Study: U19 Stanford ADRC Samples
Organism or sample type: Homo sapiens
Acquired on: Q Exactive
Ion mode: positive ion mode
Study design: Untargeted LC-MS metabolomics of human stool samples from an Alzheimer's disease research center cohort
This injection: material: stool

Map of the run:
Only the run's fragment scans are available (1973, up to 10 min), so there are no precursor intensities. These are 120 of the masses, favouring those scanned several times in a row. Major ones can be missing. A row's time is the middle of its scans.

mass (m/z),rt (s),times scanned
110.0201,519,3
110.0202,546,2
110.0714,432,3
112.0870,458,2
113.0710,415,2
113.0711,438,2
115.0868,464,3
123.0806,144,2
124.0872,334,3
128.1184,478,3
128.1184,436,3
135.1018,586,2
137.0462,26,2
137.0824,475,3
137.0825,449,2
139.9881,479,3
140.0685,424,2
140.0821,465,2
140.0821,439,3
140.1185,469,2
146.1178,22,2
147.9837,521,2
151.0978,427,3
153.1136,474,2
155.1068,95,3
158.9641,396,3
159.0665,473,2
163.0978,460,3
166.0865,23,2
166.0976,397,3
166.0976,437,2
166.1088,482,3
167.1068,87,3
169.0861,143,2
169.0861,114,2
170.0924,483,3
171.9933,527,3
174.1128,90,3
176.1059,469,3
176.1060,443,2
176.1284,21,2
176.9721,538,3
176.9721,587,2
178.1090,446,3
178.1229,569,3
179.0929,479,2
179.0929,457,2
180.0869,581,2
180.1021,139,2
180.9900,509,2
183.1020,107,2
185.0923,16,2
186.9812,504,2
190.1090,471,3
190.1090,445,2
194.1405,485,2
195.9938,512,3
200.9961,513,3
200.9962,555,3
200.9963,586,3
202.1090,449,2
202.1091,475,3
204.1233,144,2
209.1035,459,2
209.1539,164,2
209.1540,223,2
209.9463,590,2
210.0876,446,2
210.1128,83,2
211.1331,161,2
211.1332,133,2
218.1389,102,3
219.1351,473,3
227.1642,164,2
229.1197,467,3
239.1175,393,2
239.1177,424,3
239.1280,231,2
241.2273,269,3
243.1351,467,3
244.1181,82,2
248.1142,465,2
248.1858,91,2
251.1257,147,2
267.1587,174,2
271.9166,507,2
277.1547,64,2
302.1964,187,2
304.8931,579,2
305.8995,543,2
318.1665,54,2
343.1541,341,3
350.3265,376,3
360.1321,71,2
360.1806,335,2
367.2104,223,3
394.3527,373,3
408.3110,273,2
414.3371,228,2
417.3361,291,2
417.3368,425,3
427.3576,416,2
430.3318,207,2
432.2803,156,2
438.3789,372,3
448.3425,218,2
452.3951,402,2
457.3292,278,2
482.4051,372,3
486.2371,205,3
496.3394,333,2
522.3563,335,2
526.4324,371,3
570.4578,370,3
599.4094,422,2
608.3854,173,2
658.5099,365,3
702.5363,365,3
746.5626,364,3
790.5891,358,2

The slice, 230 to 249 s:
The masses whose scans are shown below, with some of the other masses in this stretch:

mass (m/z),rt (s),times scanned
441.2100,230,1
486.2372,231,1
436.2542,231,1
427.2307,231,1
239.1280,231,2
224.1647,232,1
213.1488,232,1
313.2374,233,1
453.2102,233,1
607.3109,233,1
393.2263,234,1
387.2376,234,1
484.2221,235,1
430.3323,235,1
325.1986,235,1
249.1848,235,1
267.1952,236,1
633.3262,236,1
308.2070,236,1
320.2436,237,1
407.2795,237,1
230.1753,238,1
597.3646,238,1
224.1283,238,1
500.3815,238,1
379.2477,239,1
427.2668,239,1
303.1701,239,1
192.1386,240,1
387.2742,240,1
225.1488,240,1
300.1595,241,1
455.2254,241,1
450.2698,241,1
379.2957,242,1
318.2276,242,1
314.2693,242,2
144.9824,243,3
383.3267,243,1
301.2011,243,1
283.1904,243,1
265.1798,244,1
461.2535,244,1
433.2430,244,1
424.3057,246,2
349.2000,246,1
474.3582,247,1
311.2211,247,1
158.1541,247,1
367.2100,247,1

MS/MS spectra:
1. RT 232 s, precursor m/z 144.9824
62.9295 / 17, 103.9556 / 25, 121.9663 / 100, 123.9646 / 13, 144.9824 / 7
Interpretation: Likely inorganic or metal-containing ion. Estimated probability 0.80.

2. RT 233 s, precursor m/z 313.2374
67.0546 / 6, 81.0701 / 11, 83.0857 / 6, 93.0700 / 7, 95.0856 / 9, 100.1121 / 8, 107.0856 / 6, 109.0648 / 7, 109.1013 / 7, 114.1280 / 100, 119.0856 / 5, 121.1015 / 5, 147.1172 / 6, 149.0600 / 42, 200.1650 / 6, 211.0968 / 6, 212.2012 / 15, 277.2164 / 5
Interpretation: C18H33O4+; most likely C18H32O4 as [M+H]+. No structure assigned. Some main peaks are unassigned, so the spectrum may be mixed.

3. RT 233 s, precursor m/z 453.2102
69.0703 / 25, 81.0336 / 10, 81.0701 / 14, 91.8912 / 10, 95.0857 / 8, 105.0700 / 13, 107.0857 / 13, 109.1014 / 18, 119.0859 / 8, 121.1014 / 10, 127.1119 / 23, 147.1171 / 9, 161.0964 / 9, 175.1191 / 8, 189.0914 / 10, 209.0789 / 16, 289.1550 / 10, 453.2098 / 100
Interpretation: Fragments with one fitting formula: 147.1171 C11H15+, 127.1119 C8H15O+, 121.1014 C9H13+, 119.0859 C9H11+, 109.1014 C8H13+, 107.0857 C8H11+, 105.0700 C8H9+, 95.0857 C7H11+, 81.0701 C6H9+, 81.0336 C5H5O+, 69.0703 C5H9+. No confident formula. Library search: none.

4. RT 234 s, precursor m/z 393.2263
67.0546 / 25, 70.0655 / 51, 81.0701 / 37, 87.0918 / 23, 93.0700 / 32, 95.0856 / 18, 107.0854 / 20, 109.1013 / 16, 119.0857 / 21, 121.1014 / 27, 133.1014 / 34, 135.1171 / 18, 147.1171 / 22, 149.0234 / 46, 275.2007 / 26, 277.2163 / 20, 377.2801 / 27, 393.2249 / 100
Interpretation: Fragments with one fitting formula: 147.1171 C11H15+, 135.1171 C10H15+, 133.1014 C10H13+, 121.1014 C9H13+, 119.0857 C9H11+, 109.1013 C8H13+, 107.0854 C8H11+, 95.0856 C7H11+, 93.0700 C7H9+, 87.0918 C4H11N2+, 81.0701 C6H9+, 70.0655 C4H8N+, 67.0546 C5H7+. No confident formula. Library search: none.

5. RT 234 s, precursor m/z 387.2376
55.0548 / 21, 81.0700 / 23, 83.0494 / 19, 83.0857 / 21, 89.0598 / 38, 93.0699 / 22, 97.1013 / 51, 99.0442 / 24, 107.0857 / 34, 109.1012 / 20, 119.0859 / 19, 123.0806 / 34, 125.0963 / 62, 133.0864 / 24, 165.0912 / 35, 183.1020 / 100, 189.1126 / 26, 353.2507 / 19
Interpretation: Tentative composition C20H35O7+. Another ion of the same compound would help confirm this. Estimated probability 0.85.
Fragment ions: 55.0548 C4H7+ | 81.0700 C6H9+ | 83.0494 C5H7O+ | 83.0857 C6H11+ | 89.0598 C4H9O2+ | 93.0699 C7H9+ | 97.1013 C7H13+ | 99.0442 C5H7O2+ | 107.0857 C8H11+ | 109.1012 C8H13+ | 119.0859 C9H11+ | 123.0806 C8H11O+ | 125.0963 C8H13O+ | 133.0864 C6H13O3+ | 165.0912 C10H13O2+ | 183.1020 C10H15O3+ | 189.1126 C9H17O4+

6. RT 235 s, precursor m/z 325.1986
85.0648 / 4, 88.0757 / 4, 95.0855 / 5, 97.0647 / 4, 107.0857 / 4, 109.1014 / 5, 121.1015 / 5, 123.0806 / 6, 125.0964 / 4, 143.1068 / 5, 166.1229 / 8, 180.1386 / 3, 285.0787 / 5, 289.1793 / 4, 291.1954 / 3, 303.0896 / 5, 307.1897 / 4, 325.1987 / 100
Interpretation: C16H30NaO5+; most likely C16H30O5 as [M+Na]+. No structure assigned. Another ion of the same compound would help confirm this. Estimated probability 0.86.
Fragment ions: 85.0648 C5H9O+ | 95.0855 C7H11+ | 97.0647 C6H9O+ | 107.0857 C8H11+ | 109.1014 C8H13+ | 121.1015 C9H13+ | 123.0806 C8H11O+ | 125.0964 C8H13O+ | 143.1068 C8H15O2+ | 307.1897 C16H28NaO4+ (loss of H2O) | 325.1987 precursor

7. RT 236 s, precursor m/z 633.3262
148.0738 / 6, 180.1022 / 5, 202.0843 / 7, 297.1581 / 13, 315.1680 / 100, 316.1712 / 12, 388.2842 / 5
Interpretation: C33H46N4NaO7+; most likely C33H46N4O7 as [M+Na]+. No structure assigned. Estimated probability 0.77. Likely class: Tetrapyrroles and derivatives. Another ion of the same compound would help confirm this.
Fragment ions: 148.0738 C7H11NNaO+ | 180.1022 C10H14NO2+ | 202.0843 C10H13NNaO2+ | 297.1581 C16H22N2NaO2+

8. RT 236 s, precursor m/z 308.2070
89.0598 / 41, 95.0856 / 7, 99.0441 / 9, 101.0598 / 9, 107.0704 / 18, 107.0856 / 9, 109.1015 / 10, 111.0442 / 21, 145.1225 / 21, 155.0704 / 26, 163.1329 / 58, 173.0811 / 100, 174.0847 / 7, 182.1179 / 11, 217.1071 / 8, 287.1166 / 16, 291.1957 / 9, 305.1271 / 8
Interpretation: Ion formula C14H30NO6+; adduct and structure open. Estimated probability 1.00.
Fragment ions: 89.0598 C4H9O2+ | 95.0856 C7H11+ | 99.0441 C5H7O2+ | 101.0598 C5H9O2+ | 107.0704 C4H11O3+ | 107.0856 C8H11+ | 109.1015 C8H13+ | 111.0442 C6H7O2+ | 145.1225 C8H17O2+ | 155.0704 C8H11O3+ | 163.1329 C8H19O3+

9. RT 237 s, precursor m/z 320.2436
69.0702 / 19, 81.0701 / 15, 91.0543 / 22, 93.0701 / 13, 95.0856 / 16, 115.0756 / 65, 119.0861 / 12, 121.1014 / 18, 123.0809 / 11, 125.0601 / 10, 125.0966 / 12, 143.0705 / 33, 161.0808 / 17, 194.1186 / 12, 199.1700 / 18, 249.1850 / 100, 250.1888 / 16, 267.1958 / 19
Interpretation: Comes out with scan 6, and the two masses fit one molecule, C16H30O5, as [M+Na]+ there and [M+NH4]+ here. So this ion is probably C16H34NO5+.
Fragment ions: 69.0702 C5H9+ | 81.0701 C6H9+ | 91.0543 C7H7+ | 93.0701 C7H9+ | 95.0856 C7H11+ | 115.0756 C6H11O2+ | 119.0861 C9H11+ | 121.1014 C9H13+ | 123.0809 C8H11O+ | 125.0601 C7H9O2+ | 125.0966 C8H13O+ | 143.0705 C7H11O3+ | 161.0808 C7H13O4+ | 199.1700 C12H23O2+ | 249.1850 C16H25O2+ | 267.1958 C16H27O3+ (loss of 2 H2O + NH3)

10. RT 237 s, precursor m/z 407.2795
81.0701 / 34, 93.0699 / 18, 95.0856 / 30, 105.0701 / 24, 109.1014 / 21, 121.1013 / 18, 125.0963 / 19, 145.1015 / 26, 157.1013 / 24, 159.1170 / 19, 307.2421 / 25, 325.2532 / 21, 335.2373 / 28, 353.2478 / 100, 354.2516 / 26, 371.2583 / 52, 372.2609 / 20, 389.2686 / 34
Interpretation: C24H39O5+; most likely C24H38O5 as [M+H]+. No structure assigned. Estimated probability 0.82. Likely class: Steroids and steroid derivatives.
Fragment ions: 81.0701 C6H9+ | 93.0699 C7H9+ | 95.0856 C7H11+ | 105.0701 C8H9+ | 109.1014 C8H13+ | 121.1013 C9H13+ | 125.0963 C8H13O+ | 145.1015 C11H13+ | 157.1013 C12H13+ | 159.1170 C12H15+ | 307.2421 C23H31+ | 325.2532 C23H33O+ | 335.2373 C24H31O+ | 353.2478 C24H33O2+ (loss of 3 H2O) | 371.2583 C24H35O3+ (loss of 2 H2O) | 389.2686 C24H37O4+ (loss of H2O)
Candidates for C24H38O5 [M+H]+, with the chance of each: CC(CCC(=O)O)C1CCC2C3C(=O)C(O)C4CC(O)CCC4(C)C3CCC12C: 5% | 3alpha,12beta-Dihydroxy-11-oxo-5beta-cholan-24-oic Acid, CC(CCC(=O)O)C1CCC2C3CCC4CC(O)CCC4(C)C3C(=O)C(O)C12C: 4% | CC(CCC(=O)O)C1CCC2C3C(=O)CC4CC(O)CCC4(C)C3C(O)CC12C: 3% | CC12CCC(O)CC1C(=O)CC1C2CCC2(C)C(C(CO)CCC(=O)O)CCC12 (in silico): 3% | other: 85%

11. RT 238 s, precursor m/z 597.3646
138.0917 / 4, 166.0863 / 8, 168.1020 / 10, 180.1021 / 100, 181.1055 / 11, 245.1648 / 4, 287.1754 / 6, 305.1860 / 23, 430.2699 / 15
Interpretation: [M+H]+ of C33H48N4O6; best candidate, uncertain: Stercobilinogen, CCC1C(=O)NC(Cc2[nH]c(Cc3[nH]c(CC4NC(=O)C(C)C4CC)c(C)c3CCC(=O)O)c(CCC(=O)O)c2C)C1C. Estimated probability 0.60. Likely class: Tetrapyrroles and derivatives.
Fragment ions: 138.0917 C8H12NO+ | 166.0863 C9H12NO2+ | 168.1020 C9H14NO2+ | 180.1021 C10H14NO2+ | 245.1648 C15H21N2O+ | 287.1754 C17H23N2O2+ | 305.1860 C17H25N2O3+ | 430.2699 C24H36N3O4+
Candidates for C33H48N4O6 [M+H]+, with the chance of each: Stercobilinogen, CCC1C(=O)NC(Cc2[nH]c(Cc3[nH]c(CC4NC(=O)C(C)C4CC)c(C)c3CCC(=O)O)c(CCC(=O)O)c2C)C1C: 60% | other: 40%

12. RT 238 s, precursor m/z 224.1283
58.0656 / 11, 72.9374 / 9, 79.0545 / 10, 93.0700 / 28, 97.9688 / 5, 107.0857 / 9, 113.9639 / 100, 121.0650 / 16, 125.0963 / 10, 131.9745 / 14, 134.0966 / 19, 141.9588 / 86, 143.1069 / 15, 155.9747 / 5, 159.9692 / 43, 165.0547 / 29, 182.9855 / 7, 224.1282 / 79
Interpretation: Ion formula C12H18NO3+; adduct and structure open. This scan alone may not settle the call. Some main peaks are unassigned, so the spectrum may be mixed.

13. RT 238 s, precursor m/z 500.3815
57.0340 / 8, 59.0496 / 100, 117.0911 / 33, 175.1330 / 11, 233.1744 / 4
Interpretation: [M+NH4]+ of C24H50O9, probably PPG (8), CC(O)COC(C)COC(C)COC(C)COC(C)COC(C)COC(C)COC(C)CO. Estimated probability 0.70.
Fragment ions: 57.0340 C3H5O+ | 59.0496 C3H7O+ | 117.0911 C6H13O2+ | 175.1330 C9H19O3+ | 233.1744 C12H25O4+
Candidates for C24H50O9 [M+NH4]+, with the chance of each: PPG (8), CC(O)COC(C)COC(C)COC(C)COC(C)COC(C)COC(C)COC(C)CO: 70% | CC(O)COC(C)COC(C)COC(C)COCC(C)OCC(C)OCC(C)OCC(C)O: 6% | other: 24%

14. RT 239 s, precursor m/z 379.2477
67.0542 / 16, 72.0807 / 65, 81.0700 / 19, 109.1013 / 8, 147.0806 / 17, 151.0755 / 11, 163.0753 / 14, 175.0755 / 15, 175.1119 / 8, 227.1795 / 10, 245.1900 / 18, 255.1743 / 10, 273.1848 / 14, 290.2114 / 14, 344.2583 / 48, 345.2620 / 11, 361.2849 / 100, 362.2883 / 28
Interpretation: Fragments with one fitting formula: 109.1013 C8H13+, 81.0700 C6H9+, 72.0807 C4H10N+, 67.0542 C5H7+. No confident formula. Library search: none.

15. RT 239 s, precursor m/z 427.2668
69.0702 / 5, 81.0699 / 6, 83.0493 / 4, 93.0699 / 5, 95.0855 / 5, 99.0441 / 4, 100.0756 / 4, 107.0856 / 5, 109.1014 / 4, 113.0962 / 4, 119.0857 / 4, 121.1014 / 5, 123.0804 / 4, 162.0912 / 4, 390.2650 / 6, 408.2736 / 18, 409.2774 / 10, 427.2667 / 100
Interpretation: Ion formula C21H40NaO7+; adduct and structure open. Another ion of the same compound would help confirm this. Estimated probability 0.92.
Fragment ions: 69.0702 C5H9+ | 81.0699 C6H9+ | 83.0493 C5H7O+ | 93.0699 C7H9+ | 95.0855 C7H11+ | 99.0441 C5H7O2+ | 107.0856 C8H11+ | 109.1014 C8H13+ | 113.0962 C7H13O+ | 119.0857 C9H11+ | 121.1014 C9H13+ | 123.0804 C8H11O+ | 427.2667 precursor

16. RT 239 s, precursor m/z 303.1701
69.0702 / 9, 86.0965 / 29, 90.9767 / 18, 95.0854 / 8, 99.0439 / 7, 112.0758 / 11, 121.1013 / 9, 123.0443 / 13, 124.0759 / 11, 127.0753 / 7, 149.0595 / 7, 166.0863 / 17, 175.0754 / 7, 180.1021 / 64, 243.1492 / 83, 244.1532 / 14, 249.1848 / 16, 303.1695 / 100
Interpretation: C17H23N2O3+; most likely C17H22N2O3 as [M+H]+. No structure assigned. This scan alone may not settle the call. Estimated probability 0.84.
Fragment ions: 69.0702 C5H9+ | 86.0965 C5H12N+ | 95.0854 C7H11+ | 99.0439 C5H7O2+ | 112.0758 C6H10NO+ | 121.1013 C9H13+ | 123.0443 C7H7O2+ | 124.0759 C7H10NO+ | 127.0753 C7H11O2+ | 149.0595 C9H9O2+ | 166.0863 C9H12NO2+ | 175.0754 C11H11O2+ | 180.1021 C10H14NO2+ | 243.1492 C15H19N2O+ (loss of C2H4O2) | 303.1695 precursor
Candidates for C17H22N2O3 [M+H]+, with the chance of each: CCC1=C(C)C(=O)NC1=Cc1[nH]c(C)c(CCC(=O)O)c1C: 23% | other: 77%

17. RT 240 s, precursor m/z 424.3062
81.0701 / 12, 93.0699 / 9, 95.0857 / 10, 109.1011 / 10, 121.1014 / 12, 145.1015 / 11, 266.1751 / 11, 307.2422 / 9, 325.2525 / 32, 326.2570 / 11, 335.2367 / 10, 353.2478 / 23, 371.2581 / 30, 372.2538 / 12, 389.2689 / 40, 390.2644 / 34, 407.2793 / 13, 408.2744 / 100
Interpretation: Tentative composition C24H42NO5+. Estimated probability 0.86.
Fragment ions: 81.0701 C6H9+ | 93.0699 C7H9+ | 95.0857 C7H11+ | 109.1011 C8H13+ | 121.1014 C9H13+ | 145.1015 C11H13+ | 266.1751 C15H24NO3+ | 307.2422 C23H31+ | 325.2525 C23H33O+ | 335.2367 C24H31O+ | 353.2478 C24H33O2+ | 371.2581 C24H35O3+ (loss of 2 H2O + NH3) | 372.2538 C23H34NO3+ | 389.2689 C24H37O4+ (loss of H2O + NH3) | 390.2644 C23H36NO4+ | 407.2793 C24H39O5+ (loss of NH3) | 408.2744 C23H38NO5+ (loss of CH4)

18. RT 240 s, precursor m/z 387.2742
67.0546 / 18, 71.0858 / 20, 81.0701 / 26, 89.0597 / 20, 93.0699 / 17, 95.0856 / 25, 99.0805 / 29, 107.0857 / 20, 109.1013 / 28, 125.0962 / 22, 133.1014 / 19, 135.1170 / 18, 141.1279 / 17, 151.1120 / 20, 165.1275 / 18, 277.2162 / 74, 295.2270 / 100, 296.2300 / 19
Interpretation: C21H39O6+; most likely C21H38O6 as [M+H]+. No structure assigned. Estimated probability 0.93.
Fragment ions: 67.0546 C5H7+ | 71.0858 C5H11+ | 81.0701 C6H9+ | 93.0699 C7H9+ | 95.0856 C7H11+ | 99.0805 C6H11O+ | 107.0857 C8H11+ | 109.1013 C8H13+ | 125.0962 C8H13O+ | 133.1014 C10H13+ | 135.1170 C10H15+ | 141.1279 C9H17O+ | 151.1120 C10H15O+ | 165.1275 C11H17O+ | 277.2162 C18H29O2+ | 295.2270 C18H31O3+ (loss of C3H8O3)

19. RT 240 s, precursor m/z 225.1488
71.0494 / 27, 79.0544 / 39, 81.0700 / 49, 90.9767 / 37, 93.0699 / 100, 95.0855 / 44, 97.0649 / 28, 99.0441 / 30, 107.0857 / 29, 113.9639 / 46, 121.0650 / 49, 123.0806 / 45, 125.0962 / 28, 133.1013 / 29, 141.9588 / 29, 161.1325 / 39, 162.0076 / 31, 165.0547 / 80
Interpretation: C13H21O3+; most likely C13H20O3 as [M+H]+. No structure assigned. Estimated probability 0.76.
Fragment ions: 71.0494 C4H7O+ | 79.0544 C6H7+ | 81.0700 C6H9+ | 93.0699 C7H9+ | 95.0855 C7H11+ | 97.0649 C6H9O+ | 99.0441 C5H7O2+ | 107.0857 C8H11+ | 121.0650 C8H9O+ | 123.0806 C8H11O+ | 125.0962 C8H13O+ | 133.1013 C10H13+ (loss of C3H8O3) | 161.1325 C12H17+ (loss of CH2O2 + H2O)

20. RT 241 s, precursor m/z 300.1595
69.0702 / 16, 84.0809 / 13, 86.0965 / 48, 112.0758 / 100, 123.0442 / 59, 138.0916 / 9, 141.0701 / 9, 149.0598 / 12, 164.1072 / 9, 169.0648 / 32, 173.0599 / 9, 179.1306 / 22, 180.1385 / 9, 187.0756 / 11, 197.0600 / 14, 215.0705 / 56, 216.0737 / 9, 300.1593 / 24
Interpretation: [M+H]+ of C18H21NO3; best candidate, uncertain: O=C(C=CC=CC=Cc1ccc(O)c(O)c1)N1CCCCC1. Estimated probability 0.54.
Fragment ions: 69.0702 C5H9+ | 84.0809 C5H10N+ | 86.0965 C5H12N+ | 112.0758 C6H10NO+ | 123.0442 C7H7O2+ | 138.0916 C8H12NO+ | 141.0701 C11H9+ | 149.0598 C9H9O2+ | 164.1072 C10H14NO+ | 169.0648 C12H9O+ | 173.0599 C11H9O2+ | 179.1306 C11H17NO+• | 180.1385 C11H18NO+ | 187.0756 C12H11O2+ | 197.0600 C13H9O2+ | 215.0705 C13H11O3+ (loss of C5H11N) | 300.1593 precursor
Candidates for C18H21NO3 [M+H]+, with the chance of each: O=C(C=CC=CC=Cc1ccc(O)c(O)c1)N1CCCCC1: 54% | other: 46%

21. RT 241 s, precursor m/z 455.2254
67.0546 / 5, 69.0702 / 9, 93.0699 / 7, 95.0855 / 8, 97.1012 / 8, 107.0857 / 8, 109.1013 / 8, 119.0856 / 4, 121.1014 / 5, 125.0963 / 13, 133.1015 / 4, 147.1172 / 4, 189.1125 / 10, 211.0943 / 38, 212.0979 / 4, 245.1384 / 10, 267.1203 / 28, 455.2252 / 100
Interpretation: Tentative composition C21H36NaO9+.
Fragment ions: 67.0546 C5H7+ | 69.0702 C5H9+ | 93.0699 C7H9+ | 95.0855 C7H11+ | 97.1012 C7H13+ | 107.0857 C8H11+ | 109.1013 C8H13+ | 119.0856 C9H11+ | 121.1014 C9H13+ | 125.0963 C8H13O+ | 133.1015 C10H13+ | 147.1172 C11H15+ | 189.1125 C9H17O4+ | 211.0943 C9H16NaO4+ | 245.1384 C12H21O5+ | 267.1203 C12H20NaO5+ | 455.2252 precursor

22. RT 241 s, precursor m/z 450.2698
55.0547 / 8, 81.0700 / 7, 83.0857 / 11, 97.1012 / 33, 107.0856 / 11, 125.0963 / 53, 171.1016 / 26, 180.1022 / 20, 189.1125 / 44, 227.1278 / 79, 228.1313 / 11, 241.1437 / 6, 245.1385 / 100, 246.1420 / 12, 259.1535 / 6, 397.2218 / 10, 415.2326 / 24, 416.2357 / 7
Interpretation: Ion formula C21H40NO9+; adduct and structure open. Estimated probability 1.00. Likely class: Glycerolipids.
Fragment ions: 55.0547 C4H7+ | 81.0700 C6H9+ | 83.0857 C6H11+ | 97.1012 C7H13+ | 107.0856 C8H11+ | 125.0963 C8H13O+ | 171.1016 C9H15O3+ | 180.1022 C10H14NO2+ | 189.1125 C9H17O4+ | 227.1278 C12H19O4+ | 241.1437 C13H21O4+ | 245.1385 C12H21O5+ | 259.1535 C13H23O5+ | 397.2218 C21H33O7+ (loss of 2 H2O + NH3) | 415.2326 C21H35O8+ (loss of H2O + NH3)

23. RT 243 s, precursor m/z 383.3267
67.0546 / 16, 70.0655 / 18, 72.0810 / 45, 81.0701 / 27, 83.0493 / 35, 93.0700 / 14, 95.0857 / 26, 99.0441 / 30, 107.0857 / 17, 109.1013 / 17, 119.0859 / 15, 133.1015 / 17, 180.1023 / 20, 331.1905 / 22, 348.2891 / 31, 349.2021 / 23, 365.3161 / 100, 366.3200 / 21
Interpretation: C22H43N2O3+; most likely C22H42N2O3 as [M+H]+. No structure assigned. Estimated probability 0.78.
Fragment ions: 67.0546 C5H7+ | 70.0655 C4H8N+ | 72.0810 C4H10N+ | 81.0701 C6H9+ | 83.0493 C5H7O+ | 93.0700 C7H9+ | 95.0857 C7H11+ | 99.0441 C5H7O2+ | 107.0857 C8H11+ | 109.1013 C8H13+ | 119.0859 C9H11+ | 133.1015 C10H13+ | 180.1023 C10H14NO2+ | 348.2891 C22H38NO2+ (loss of H2O + NH3) | 365.3161 C22H41N2O2+ (loss of H2O)

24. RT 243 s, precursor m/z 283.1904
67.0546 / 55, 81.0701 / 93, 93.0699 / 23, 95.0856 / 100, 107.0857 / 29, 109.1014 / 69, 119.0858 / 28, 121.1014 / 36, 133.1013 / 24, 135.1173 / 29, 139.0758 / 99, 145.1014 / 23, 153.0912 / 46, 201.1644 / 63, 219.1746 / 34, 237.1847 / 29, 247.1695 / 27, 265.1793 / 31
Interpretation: Ion formula C16H27O4+; adduct and structure open. Estimated probability 0.99.
Fragment ions: 67.0546 C5H7+ | 81.0701 C6H9+ | 93.0699 C7H9+ | 95.0856 C7H11+ | 107.0857 C8H11+ | 109.1014 C8H13+ | 119.0858 C9H11+ | 121.1014 C9H13+ | 133.1013 C10H13+ | 135.1173 C10H15+ | 139.0758 C8H11O2+ | 145.1014 C11H13+ | 153.0912 C9H13O2+ | 201.1644 C15H21+ | 219.1746 C15H23O+ (loss of CH2O2 + H2O) | 237.1847 C15H25O2+ (loss of CH2O2) | 247.1695 C16H23O2+ (loss of 2 H2O) | 265.1793 C16H25O3+ (loss of H2O)

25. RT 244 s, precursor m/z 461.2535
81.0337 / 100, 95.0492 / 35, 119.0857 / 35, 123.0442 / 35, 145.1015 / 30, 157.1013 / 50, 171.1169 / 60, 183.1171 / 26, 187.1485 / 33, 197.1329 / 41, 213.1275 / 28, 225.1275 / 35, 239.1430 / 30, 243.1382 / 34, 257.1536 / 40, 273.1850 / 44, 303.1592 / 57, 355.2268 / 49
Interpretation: C26H37O7+; most likely C26H36O7 as [M+H]+. No structure assigned. Estimated probability 0.93.
Fragment ions: 81.0337 C5H5O+ | 95.0492 C6H7O+ | 119.0857 C9H11+ | 123.0442 C7H7O2+ | 145.1015 C11H13+ | 157.1013 C12H13+ | 171.1169 C13H15+ | 183.1171 C14H15+ | 187.1485 C14H19+ | 197.1329 C15H17+ | 213.1275 C15H17O+ | 225.1275 C16H17O+ | 239.1430 C17H19O+ | 243.1382 C16H19O2+ | 257.1536 C17H21O2+ | 273.1850 C18H25O2+ | 303.1592 C18H23O4+ | 355.2268 C23H31O3+

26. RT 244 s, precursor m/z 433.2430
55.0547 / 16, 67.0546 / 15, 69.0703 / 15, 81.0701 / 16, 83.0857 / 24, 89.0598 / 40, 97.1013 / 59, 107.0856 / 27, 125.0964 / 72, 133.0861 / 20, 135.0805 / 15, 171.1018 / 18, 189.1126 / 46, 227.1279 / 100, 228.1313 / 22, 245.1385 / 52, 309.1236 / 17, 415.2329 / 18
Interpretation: Formula C21H36O9 ([M+H]+), rings plus double bonds: 4. No structure assigned.
Fragment ions: 55.0547 C4H7+ | 67.0546 C5H7+ | 69.0703 C5H9+ | 81.0701 C6H9+ | 83.0857 C6H11+ | 89.0598 C4H9O2+ | 97.1013 C7H13+ | 107.0856 C8H11+ | 125.0964 C8H13O+ | 133.0861 C6H13O3+ | 135.0805 C9H11O+ | 171.1018 C9H15O3+ | 189.1126 C9H17O4+ | 227.1279 C12H19O4+ | 245.1385 C12H21O5+ | 415.2329 C21H35O8+ (loss of H2O)

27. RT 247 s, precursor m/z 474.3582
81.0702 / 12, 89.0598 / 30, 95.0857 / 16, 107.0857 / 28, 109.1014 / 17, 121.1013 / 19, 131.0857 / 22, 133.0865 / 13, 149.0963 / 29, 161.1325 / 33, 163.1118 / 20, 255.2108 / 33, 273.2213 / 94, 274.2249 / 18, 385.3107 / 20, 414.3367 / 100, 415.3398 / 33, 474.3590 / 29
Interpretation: Ion formula C29H48NO4+; adduct and structure open. Estimated probability 1.00. Likely class: Steroids and steroid derivatives.
Fragment ions: 81.0702 C6H9+ | 95.0857 C7H11+ | 107.0857 C8H11+ | 109.1014 C8H13+ | 121.1013 C9H13+ | 131.0857 C10H11+ | 149.0963 C10H13O+ | 161.1325 C12H17+ | 163.1118 C11H15O+ | 255.2108 C19H27+ | 273.2213 C19H29O+ | 385.3107 C26H41O2+ (loss of C3H7NO2) | 414.3367 C27H44NO2+ (loss of C2H4O2) | 474.3590 precursor

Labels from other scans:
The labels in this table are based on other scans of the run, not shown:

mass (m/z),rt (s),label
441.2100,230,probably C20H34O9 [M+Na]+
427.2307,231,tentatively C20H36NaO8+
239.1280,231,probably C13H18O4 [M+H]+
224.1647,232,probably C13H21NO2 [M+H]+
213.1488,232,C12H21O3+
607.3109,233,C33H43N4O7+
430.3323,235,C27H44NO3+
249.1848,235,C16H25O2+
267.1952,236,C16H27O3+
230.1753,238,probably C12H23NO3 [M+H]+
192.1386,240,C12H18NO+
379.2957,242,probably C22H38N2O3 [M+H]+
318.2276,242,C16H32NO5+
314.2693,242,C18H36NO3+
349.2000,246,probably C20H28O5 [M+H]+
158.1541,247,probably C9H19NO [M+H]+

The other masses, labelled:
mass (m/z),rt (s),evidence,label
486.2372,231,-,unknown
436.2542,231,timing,probably [M+NH4]+ of the molecule that gives 441.2100 (C20H34O9)
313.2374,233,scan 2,probably C18H32O4 [M+H]+ (the spectrum may be mixed)
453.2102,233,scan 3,unknown
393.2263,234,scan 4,unknown
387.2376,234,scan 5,tentatively C20H35O7+
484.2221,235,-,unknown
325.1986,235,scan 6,probably C16H30O5 [M+Na]+
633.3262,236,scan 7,probably C33H46N4O7 [M+Na]+
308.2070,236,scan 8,C14H30NO6+
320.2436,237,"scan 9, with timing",probably [M+NH4]+ of the molecule that gives 325.1986 (C16H30O5)
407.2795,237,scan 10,probably C24H38O5 [M+H]+
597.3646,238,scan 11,"tentatively Stercobilinogen, C33H48N4O6 [M+H]+"
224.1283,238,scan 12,probably C12H18NO3+ (the spectrum may be mixed)
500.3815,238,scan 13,"likely PPG (8), C24H50O9 [M+NH4]+, usually a lab contaminant"
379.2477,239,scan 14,unknown
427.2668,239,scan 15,probably C21H40NaO7+
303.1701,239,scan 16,probably C17H22N2O3 [M+H]+
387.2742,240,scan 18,probably C21H38O6 [M+H]+
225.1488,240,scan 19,probably C13H20O3 [M+H]+
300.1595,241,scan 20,"tentatively O=C(C=CC=CC=Cc1ccc(O)c(O)c1)N1CCCCC1, C18H21NO3 [M+H]+"
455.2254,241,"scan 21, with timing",probably [M+Na]+ of the molecule that gives 433.2430 (C21H36O9)
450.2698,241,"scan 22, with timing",probably [M+NH4]+ of the molecule that gives 433.2430 (C21H36O9)
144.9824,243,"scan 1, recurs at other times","probably an inorganic or metal-containing ion (perhaps background, or a peak's tail)"
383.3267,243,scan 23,probably C22H42N2O3 [M+H]+
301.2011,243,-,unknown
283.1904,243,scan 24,C16H27O4+
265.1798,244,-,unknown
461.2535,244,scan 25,probably C26H36O7 [M+H]+
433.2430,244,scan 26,probably C21H36O9 [M+H]+
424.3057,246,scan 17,tentatively C24H42NO5+
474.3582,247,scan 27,C29H48NO4+
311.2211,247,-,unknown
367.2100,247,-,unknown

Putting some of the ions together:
- At 230 s, 2 masses probably come from one molecule, C20H34O9: 441.2100 [M+Na]+ and 436.2542 [M+NH4]+.
- At 235 s, 2 masses probably come from one molecule, C16H30O5: 325.1986 [M+Na]+ and 320.2436 [M+NH4]+.
- At 244 s, 3 masses probably come from one molecule, C21H36O9: 433.2430 [M+H]+, 455.2254 [M+Na]+ and 450.2698 [M+NH4]+.